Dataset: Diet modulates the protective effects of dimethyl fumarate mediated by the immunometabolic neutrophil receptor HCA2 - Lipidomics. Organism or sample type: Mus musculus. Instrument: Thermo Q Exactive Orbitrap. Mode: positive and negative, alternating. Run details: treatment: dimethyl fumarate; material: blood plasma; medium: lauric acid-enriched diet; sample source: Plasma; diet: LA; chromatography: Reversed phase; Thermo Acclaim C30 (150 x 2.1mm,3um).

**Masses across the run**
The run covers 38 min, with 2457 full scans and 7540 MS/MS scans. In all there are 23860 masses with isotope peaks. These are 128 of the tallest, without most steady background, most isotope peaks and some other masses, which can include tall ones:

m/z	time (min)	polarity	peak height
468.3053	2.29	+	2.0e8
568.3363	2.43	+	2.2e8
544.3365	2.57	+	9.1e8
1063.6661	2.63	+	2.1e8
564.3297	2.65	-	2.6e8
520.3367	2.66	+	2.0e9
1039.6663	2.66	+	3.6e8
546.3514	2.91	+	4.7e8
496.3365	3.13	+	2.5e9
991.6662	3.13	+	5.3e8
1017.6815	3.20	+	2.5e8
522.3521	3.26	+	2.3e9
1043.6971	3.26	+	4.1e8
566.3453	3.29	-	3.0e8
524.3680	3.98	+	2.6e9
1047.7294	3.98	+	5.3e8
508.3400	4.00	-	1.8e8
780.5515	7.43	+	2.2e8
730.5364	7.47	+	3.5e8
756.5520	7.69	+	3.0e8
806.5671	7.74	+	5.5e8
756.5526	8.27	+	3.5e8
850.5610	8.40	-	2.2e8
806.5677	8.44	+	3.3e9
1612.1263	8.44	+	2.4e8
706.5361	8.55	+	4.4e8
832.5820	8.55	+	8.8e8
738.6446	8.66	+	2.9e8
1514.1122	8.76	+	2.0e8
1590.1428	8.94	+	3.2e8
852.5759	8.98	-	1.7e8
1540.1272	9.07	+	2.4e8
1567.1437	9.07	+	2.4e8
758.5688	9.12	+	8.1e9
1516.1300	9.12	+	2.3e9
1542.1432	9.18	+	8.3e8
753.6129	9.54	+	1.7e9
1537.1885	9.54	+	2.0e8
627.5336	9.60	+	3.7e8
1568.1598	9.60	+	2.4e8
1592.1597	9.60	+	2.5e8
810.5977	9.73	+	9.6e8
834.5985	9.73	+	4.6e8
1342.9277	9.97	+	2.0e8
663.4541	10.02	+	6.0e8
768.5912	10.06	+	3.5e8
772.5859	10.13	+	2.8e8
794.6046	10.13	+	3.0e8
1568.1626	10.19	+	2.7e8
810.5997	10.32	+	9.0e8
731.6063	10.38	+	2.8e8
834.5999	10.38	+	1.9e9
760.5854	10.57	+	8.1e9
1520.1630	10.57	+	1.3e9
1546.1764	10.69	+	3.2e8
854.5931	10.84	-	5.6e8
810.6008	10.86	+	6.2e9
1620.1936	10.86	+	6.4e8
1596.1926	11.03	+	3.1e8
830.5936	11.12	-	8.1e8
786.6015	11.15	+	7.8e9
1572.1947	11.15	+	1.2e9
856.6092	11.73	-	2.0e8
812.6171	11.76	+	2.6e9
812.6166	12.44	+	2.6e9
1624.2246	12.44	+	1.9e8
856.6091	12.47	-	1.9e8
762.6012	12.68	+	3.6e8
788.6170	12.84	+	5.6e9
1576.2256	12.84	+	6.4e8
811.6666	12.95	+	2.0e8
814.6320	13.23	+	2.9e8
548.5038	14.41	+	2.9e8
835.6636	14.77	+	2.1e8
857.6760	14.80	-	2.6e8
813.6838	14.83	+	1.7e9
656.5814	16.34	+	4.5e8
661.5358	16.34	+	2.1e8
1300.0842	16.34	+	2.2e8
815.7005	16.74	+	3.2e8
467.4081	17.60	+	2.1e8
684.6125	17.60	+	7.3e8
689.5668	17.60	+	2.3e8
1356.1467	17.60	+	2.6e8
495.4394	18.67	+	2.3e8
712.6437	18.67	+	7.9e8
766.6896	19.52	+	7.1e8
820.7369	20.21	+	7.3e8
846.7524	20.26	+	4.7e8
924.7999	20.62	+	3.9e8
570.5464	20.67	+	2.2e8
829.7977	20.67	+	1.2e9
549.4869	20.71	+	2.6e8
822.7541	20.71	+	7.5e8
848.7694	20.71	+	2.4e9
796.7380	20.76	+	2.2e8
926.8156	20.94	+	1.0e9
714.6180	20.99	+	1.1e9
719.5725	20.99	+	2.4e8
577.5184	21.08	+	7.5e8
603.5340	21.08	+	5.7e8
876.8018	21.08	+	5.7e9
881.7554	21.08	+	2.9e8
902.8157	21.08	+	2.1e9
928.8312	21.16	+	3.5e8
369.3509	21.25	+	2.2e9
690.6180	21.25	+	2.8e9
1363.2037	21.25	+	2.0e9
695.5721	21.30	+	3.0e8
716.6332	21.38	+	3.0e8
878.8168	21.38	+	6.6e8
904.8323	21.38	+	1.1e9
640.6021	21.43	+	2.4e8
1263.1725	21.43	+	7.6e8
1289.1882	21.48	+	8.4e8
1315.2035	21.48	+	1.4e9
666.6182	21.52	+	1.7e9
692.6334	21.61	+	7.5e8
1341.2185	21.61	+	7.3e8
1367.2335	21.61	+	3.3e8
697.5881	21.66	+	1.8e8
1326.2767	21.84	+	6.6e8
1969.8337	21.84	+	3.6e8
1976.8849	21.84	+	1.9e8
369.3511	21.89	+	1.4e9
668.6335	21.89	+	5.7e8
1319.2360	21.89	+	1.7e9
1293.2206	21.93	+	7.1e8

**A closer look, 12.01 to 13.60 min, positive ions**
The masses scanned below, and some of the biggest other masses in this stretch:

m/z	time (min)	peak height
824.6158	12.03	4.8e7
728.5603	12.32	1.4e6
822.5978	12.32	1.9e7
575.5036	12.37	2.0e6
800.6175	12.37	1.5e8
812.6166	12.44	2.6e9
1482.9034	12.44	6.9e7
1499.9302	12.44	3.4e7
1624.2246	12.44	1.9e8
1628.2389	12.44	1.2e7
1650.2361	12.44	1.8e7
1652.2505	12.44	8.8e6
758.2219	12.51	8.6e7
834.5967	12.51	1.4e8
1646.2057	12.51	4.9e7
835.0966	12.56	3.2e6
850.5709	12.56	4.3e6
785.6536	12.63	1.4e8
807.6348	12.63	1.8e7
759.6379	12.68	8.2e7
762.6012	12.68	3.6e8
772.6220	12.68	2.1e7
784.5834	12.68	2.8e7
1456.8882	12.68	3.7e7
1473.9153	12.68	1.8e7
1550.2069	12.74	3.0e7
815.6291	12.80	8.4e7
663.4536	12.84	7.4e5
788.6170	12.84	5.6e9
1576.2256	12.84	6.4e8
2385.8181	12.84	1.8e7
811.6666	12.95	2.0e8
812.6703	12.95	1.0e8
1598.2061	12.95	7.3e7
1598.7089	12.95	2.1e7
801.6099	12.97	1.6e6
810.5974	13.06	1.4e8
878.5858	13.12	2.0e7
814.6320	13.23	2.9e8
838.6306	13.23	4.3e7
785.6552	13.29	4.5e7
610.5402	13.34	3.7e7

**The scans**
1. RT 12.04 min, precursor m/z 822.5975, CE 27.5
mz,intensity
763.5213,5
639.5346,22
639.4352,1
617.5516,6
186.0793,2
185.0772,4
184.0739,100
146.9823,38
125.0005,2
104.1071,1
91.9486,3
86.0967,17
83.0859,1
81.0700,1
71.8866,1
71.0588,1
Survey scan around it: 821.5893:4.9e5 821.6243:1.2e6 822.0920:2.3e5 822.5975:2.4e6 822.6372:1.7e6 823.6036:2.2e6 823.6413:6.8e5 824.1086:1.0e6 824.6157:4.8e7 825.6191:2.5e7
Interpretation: Ion formula probably C45H86NNaO8P+. This ion alone may not settle the call.
Annotated peaks:
  86.0967: C5H12N+
  146.9823: C2H5NaO4P+
  763.5213: C42H77NaO8P+ (C3H9N lost)

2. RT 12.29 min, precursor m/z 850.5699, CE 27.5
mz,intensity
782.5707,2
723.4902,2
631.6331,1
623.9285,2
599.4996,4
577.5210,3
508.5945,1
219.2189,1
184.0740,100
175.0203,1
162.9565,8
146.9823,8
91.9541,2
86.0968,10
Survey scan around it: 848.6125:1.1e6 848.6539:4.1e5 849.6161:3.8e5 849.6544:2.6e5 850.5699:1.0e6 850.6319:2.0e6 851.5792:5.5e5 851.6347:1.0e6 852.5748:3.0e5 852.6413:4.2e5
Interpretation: Lipid PC 38:3 (C46H86NO8P, [M+K]+); chains and positions are not fixed. This ion alone may not settle the call.
Annotated peaks:
  86.0968: C5H12N+
  162.9565: C2H5KO4P+

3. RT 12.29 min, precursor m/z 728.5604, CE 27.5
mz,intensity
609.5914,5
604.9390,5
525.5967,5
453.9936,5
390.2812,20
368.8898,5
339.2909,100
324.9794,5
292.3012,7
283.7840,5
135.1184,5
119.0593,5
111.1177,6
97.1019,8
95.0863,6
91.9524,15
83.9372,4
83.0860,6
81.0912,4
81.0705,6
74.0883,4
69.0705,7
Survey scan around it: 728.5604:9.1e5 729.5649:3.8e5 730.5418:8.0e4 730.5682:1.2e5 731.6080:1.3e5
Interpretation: Ion C41H79NO7P+, likely [M+H]+ of C41H78NO7P; structure open. Likely class: Glycerophospholipids.
Annotated peaks:
  69.0705: C5H9+
  81.0705: C6H9+
  83.0860: C6H11+
  95.0863: C7H11+
  97.1019: C7H13+
  111.1177: C8H15+
  135.1184: C10H15+
  292.3012: C20H38N+
  339.2909: C21H39O3+

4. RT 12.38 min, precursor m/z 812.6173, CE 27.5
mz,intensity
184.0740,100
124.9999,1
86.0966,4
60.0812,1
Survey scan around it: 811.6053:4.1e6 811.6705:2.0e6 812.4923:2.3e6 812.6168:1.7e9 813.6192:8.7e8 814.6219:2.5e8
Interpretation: Lipid PC 38:3 (C46H86NO8P, [M+H]+); chains and positions are not fixed.
Annotated peaks:
  184.0740: C5H15NO4P+

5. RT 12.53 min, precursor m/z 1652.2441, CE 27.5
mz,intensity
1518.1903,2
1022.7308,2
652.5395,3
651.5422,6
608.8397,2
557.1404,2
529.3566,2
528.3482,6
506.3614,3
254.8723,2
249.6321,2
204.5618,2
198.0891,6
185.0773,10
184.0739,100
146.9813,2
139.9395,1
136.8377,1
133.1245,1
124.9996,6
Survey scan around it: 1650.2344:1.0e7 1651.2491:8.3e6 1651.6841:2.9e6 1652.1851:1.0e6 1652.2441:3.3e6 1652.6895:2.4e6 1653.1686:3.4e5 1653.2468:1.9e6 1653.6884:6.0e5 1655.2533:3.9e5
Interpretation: Ion formula probably C94H177N2O16P2+. The spectrum may be mixed.
Annotated peaks:
  184.0739: C5H15NO4P+
  198.0891: C6H17NO4P+

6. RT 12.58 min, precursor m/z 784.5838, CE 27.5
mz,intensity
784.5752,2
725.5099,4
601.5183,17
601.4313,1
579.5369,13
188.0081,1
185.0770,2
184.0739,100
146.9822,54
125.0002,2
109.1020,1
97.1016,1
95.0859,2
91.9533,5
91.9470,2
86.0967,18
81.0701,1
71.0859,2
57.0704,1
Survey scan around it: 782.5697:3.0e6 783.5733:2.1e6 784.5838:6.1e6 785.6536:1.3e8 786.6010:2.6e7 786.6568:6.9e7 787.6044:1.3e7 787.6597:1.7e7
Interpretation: Composition C42H84NNaO8P+; not identified further. Likely class: Glycerophospholipids. This ion alone may not settle the call.
Annotated peaks:
  86.0967: C5H12N+
  146.9822: C2H5NaO4P+

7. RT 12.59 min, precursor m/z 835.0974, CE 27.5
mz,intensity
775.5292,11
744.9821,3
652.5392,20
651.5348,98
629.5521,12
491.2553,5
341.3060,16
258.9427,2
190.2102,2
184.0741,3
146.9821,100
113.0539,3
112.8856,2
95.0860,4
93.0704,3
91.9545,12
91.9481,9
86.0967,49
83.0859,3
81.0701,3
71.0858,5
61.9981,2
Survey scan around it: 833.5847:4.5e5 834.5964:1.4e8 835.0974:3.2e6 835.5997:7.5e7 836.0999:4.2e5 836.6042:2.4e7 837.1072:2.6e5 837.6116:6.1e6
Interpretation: By mass alone: 86.0967 C5H12N+, 71.0858 C5H11+.

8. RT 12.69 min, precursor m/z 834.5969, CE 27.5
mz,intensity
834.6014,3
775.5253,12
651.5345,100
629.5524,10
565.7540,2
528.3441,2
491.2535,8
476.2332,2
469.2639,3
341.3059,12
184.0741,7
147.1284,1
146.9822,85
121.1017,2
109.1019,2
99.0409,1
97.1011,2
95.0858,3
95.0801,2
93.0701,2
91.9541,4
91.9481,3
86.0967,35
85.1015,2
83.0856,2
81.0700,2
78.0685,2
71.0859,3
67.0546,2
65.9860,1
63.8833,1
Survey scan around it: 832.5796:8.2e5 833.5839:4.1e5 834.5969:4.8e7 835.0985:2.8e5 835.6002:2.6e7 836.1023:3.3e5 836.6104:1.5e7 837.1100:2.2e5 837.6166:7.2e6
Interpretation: This mass peaks at the same time as that of scan 2, and together they fit one molecule, C46H86NO8P, as [M+K]+ there and [M+Na]+ here. So this ion is probably C46H86NNaO8P+.
Annotated peaks:
  86.0967: C5H12N+
  146.9822: C2H5NaO4P+
  341.3059: C21H41O3+
  491.2535: C25H41NaO6P+
  775.5253: C43H77NaO8P+ (C3H9N lost)
  834.6014: precursor

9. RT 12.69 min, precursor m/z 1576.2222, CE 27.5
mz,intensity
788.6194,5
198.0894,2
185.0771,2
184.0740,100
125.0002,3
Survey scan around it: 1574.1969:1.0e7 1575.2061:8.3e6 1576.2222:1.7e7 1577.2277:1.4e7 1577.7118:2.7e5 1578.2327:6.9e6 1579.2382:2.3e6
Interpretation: Likely the lipid PC 36:1 (C44H86NO8P, [2M+H]+). This ion alone may not settle the call.
Annotated peaks:
  184.0740: C5H15NO4P+

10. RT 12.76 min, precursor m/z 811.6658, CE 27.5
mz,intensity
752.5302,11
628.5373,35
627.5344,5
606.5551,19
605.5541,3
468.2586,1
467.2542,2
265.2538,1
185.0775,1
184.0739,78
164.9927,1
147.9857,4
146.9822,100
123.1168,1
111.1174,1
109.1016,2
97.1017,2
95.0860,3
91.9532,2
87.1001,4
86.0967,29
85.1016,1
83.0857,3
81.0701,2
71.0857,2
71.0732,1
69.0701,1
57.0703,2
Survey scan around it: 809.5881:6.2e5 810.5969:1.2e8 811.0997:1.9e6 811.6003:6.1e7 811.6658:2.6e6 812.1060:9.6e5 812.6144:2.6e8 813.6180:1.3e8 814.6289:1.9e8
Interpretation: Composition C47H92N2O6P+; not identified further. The spectrum may be mixed.

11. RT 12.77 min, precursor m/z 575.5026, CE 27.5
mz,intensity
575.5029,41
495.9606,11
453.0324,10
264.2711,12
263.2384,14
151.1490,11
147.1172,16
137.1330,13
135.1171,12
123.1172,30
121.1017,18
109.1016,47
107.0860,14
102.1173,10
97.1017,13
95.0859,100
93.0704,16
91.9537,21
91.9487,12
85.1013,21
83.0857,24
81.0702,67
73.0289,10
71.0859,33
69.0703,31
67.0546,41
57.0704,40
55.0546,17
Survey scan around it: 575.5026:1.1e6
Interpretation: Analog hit: DG 34:1 | [M+H-H2O]+ | delta -2.0157 | -H2. Ion formula C37H67O4+. The formula is firmer than the structure.
Annotated peaks:
  55.0546: C4H7+
  57.0704: C4H9+
  67.0546: C5H7+
  69.0703: C5H9+
  71.0859: C5H11+
  81.0702: C6H9+
  83.0857: C6H11+
  85.1013: C6H13+
  93.0704: C7H9+
  95.0859: C7H11+
  97.1017: C7H13+
  107.0860: C8H11+
  109.1016: C8H13+
  121.1017: C9H13+
  123.1172: C9H15+
  135.1171: C10H15+
  137.1330: C10H17+
  147.1172: C11H15+
  151.1490: C11H19+
  263.2384: C18H31O+
  575.5029: precursor

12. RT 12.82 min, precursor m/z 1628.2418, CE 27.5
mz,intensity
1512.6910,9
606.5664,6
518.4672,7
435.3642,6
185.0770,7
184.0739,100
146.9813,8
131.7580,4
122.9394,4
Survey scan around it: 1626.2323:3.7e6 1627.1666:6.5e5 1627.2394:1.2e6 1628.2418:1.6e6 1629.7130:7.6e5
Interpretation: Lipid PC 38:2 (C46H88NO8P, [2M+H]+); chains and positions are not fixed. This ion alone may not settle the call.
Annotated peaks:
  184.0739: C5H15NO4P+

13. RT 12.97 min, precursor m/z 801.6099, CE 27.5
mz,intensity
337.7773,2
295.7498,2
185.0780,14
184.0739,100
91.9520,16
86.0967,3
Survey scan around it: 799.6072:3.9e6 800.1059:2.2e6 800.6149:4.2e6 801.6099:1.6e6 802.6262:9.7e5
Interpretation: A weak lead: PC 34:1, C42H82NO8P, [M+CH3CN+H]+. This ion alone may not settle the call.
Annotated peaks:
  184.0739: C5H15NO4P+

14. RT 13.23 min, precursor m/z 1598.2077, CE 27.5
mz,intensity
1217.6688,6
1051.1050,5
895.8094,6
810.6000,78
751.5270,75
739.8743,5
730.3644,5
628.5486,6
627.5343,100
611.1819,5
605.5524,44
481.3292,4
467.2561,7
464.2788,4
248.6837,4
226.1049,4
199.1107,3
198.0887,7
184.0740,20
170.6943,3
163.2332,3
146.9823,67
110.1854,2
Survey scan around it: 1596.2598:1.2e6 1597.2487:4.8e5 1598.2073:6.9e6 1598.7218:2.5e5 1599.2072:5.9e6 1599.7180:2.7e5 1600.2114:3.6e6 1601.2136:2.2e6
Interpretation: Composition C88H172N2NaO16P2+; not identified further. This ion alone may not settle the call. Some main peaks are unassigned, so the spectrum may be mixed.

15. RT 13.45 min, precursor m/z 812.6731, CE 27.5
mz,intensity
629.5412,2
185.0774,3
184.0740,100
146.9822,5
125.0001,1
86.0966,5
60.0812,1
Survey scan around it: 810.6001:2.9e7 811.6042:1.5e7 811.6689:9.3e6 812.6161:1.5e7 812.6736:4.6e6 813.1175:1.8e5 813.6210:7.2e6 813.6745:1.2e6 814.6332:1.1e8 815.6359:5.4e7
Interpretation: Likely the lipid SM 42:3;O2 (C47H91N2O6P, [M+H]+). What was isolated is the M+1 isotope of that ion. The spectrum may be mixed.

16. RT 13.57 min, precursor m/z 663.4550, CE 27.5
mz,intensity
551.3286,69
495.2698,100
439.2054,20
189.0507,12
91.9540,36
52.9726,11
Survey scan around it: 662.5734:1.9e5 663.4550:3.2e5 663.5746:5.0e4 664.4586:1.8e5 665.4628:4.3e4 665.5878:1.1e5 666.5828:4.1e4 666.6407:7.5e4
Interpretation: [M+H]+ of C42H63O4P; probably Tris(2,4-di-tert-butylphenyl)phosphate, CC(C)(C)c1ccc(OP(=O)(Oc2ccc(C(C)(C)C)cc2C(C)(C)C)Oc2ccc(C(C)(C)C)cc2C(C)(C)C)c(C(C)(C)C)c1 or a near isomer.
Candidates for C42H63O4P [M+H]+, with the chance of each:
  0.38 Tris(2,4-di-tert-butylphenyl)phosphate, CC(C)(C)c1ccc(OP(=O)(Oc2ccc(C(C)(C)C)cc2C(C)(C)C)Oc2ccc(C(C)(C)C)cc2C(C)(C)C)c(C(C)(C)C)c1
  0.04 tris(3,5-ditert-butylphenyl) phosphate, CC(C)(C)c1cc(OP(=O)(Oc2cc(C(C)(C)C)cc(C(C)(C)C)c2)Oc2cc(C(C)(C)C)cc(C(C)(C)C)c2)cc(C(C)(C)C)c1
  0.58 something else
Annotated peaks:
  439.2054: C26H32O4P+
  495.2698: C30H40O4P+
  551.3286: C34H48O4P+

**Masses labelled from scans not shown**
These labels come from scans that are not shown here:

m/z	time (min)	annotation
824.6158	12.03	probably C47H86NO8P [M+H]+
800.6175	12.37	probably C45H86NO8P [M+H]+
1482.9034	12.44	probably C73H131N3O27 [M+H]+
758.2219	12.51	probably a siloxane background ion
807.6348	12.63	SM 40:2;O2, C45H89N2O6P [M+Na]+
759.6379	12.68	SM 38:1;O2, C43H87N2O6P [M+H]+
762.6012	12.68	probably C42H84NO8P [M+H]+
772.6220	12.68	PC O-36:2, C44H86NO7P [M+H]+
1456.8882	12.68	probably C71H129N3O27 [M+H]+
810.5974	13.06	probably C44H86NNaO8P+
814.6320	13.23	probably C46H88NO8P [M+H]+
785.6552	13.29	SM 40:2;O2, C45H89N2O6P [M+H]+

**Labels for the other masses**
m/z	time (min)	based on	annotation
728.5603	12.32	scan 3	probably C41H78NO7P [M+H]+
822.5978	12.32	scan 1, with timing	probably [M+Na]+ of the molecule that gives 800.6175 (C45H86NO8P)
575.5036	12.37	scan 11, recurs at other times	C37H67O4+ (perhaps background, or a peak's tail)
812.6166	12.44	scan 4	PC 38:3, C46H86NO8P [M+H]+
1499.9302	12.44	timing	probably [M+NH4]+ of the molecule that gives 1482.9034 (C73H131N3O27)
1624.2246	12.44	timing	probably [2M+H]+ of the molecule that gives 812.6166 (PC 38:3)
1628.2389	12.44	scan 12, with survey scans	probably an isotope peak of 1624.2246, and not the ion that its scan alone suggests
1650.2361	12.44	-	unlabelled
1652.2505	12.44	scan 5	tentatively C94H177N2O16P2+ (the spectrum may be mixed)
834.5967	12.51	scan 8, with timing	probably [M+Na]+ of the molecule that gives 812.6166 (PC 38:3)
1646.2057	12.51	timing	probably [2M+Na]+ of the molecule that gives 812.6166 (PC 38:3)
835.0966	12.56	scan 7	unlabelled
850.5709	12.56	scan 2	likely PC 38:3, C46H86NO8P [M+K]+
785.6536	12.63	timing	probably [M+H]+ of the molecule that gives 807.6348 (SM 40:2;O2)
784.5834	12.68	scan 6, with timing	probably [M+Na]+ of the molecule that gives 762.6012 (C42H84NO8P)
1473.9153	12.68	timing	probably [M+NH4]+ of the molecule that gives 1456.8882 (C71H129N3O27)
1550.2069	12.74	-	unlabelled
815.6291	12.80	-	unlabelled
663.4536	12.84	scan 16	likely Tris(2,4-di-tert-butylphenyl)phosphate or an isomer, C42H63O4P [M+H]+, usually a lab contaminant
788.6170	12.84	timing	probably [M+H]+ of the molecule that gives 1576.2256 (likely PC 36:1)
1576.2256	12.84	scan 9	likely PC 36:1, C44H86NO8P [2M+H]+
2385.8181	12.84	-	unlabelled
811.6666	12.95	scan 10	probably C47H92N2O6P+ (the spectrum may be mixed)
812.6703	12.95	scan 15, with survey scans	probably an isotope peak of 811.6666
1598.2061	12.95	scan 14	probably C88H172N2NaO16P2+ (the spectrum may be mixed)
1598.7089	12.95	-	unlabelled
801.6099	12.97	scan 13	tentatively PC 34:1, C42H82NO8P [M+CH3CN+H]+
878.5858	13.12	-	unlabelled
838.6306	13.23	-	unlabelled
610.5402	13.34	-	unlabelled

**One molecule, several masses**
- At 12.37 min, 2 masses probably come from one molecule, C45H86NO8P: 800.6175 [M+H]+ and 822.5978 [M+Na]+.
- At 12.44 min, 4 masses probably come from one molecule, PC 38:3 (C46H86NO8P): 812.6166 [M+H]+, 834.5967 [M+Na]+, 1624.2246 [2M+H]+ and 1646.2057 [2M+Na]+.
- At 12.44 min, 2 masses probably come from one molecule, C73H131N3O27: 1482.9034 [M+H]+ and 1499.9302 [M+NH4]+.
- At 12.63 min, 2 masses probably come from one molecule, SM 40:2;O2 (C45H89N2O6P): 807.6348 [M+Na]+ and 785.6536 [M+H]+.
- At 12.68 min, 2 masses probably come from one molecule, C42H84NO8P: 762.6012 [M+H]+ and 784.5834 [M+Na]+.
- At 12.68 min, 2 masses probably come from one molecule, C71H129N3O27: 1456.8882 [M+H]+ and 1473.9153 [M+NH4]+.
- At 12.84 min, 2 masses probably come from one molecule, likely PC 36:1 (C44H86NO8P): 1576.2256 [2M+H]+ and 788.6170 [M+H]+.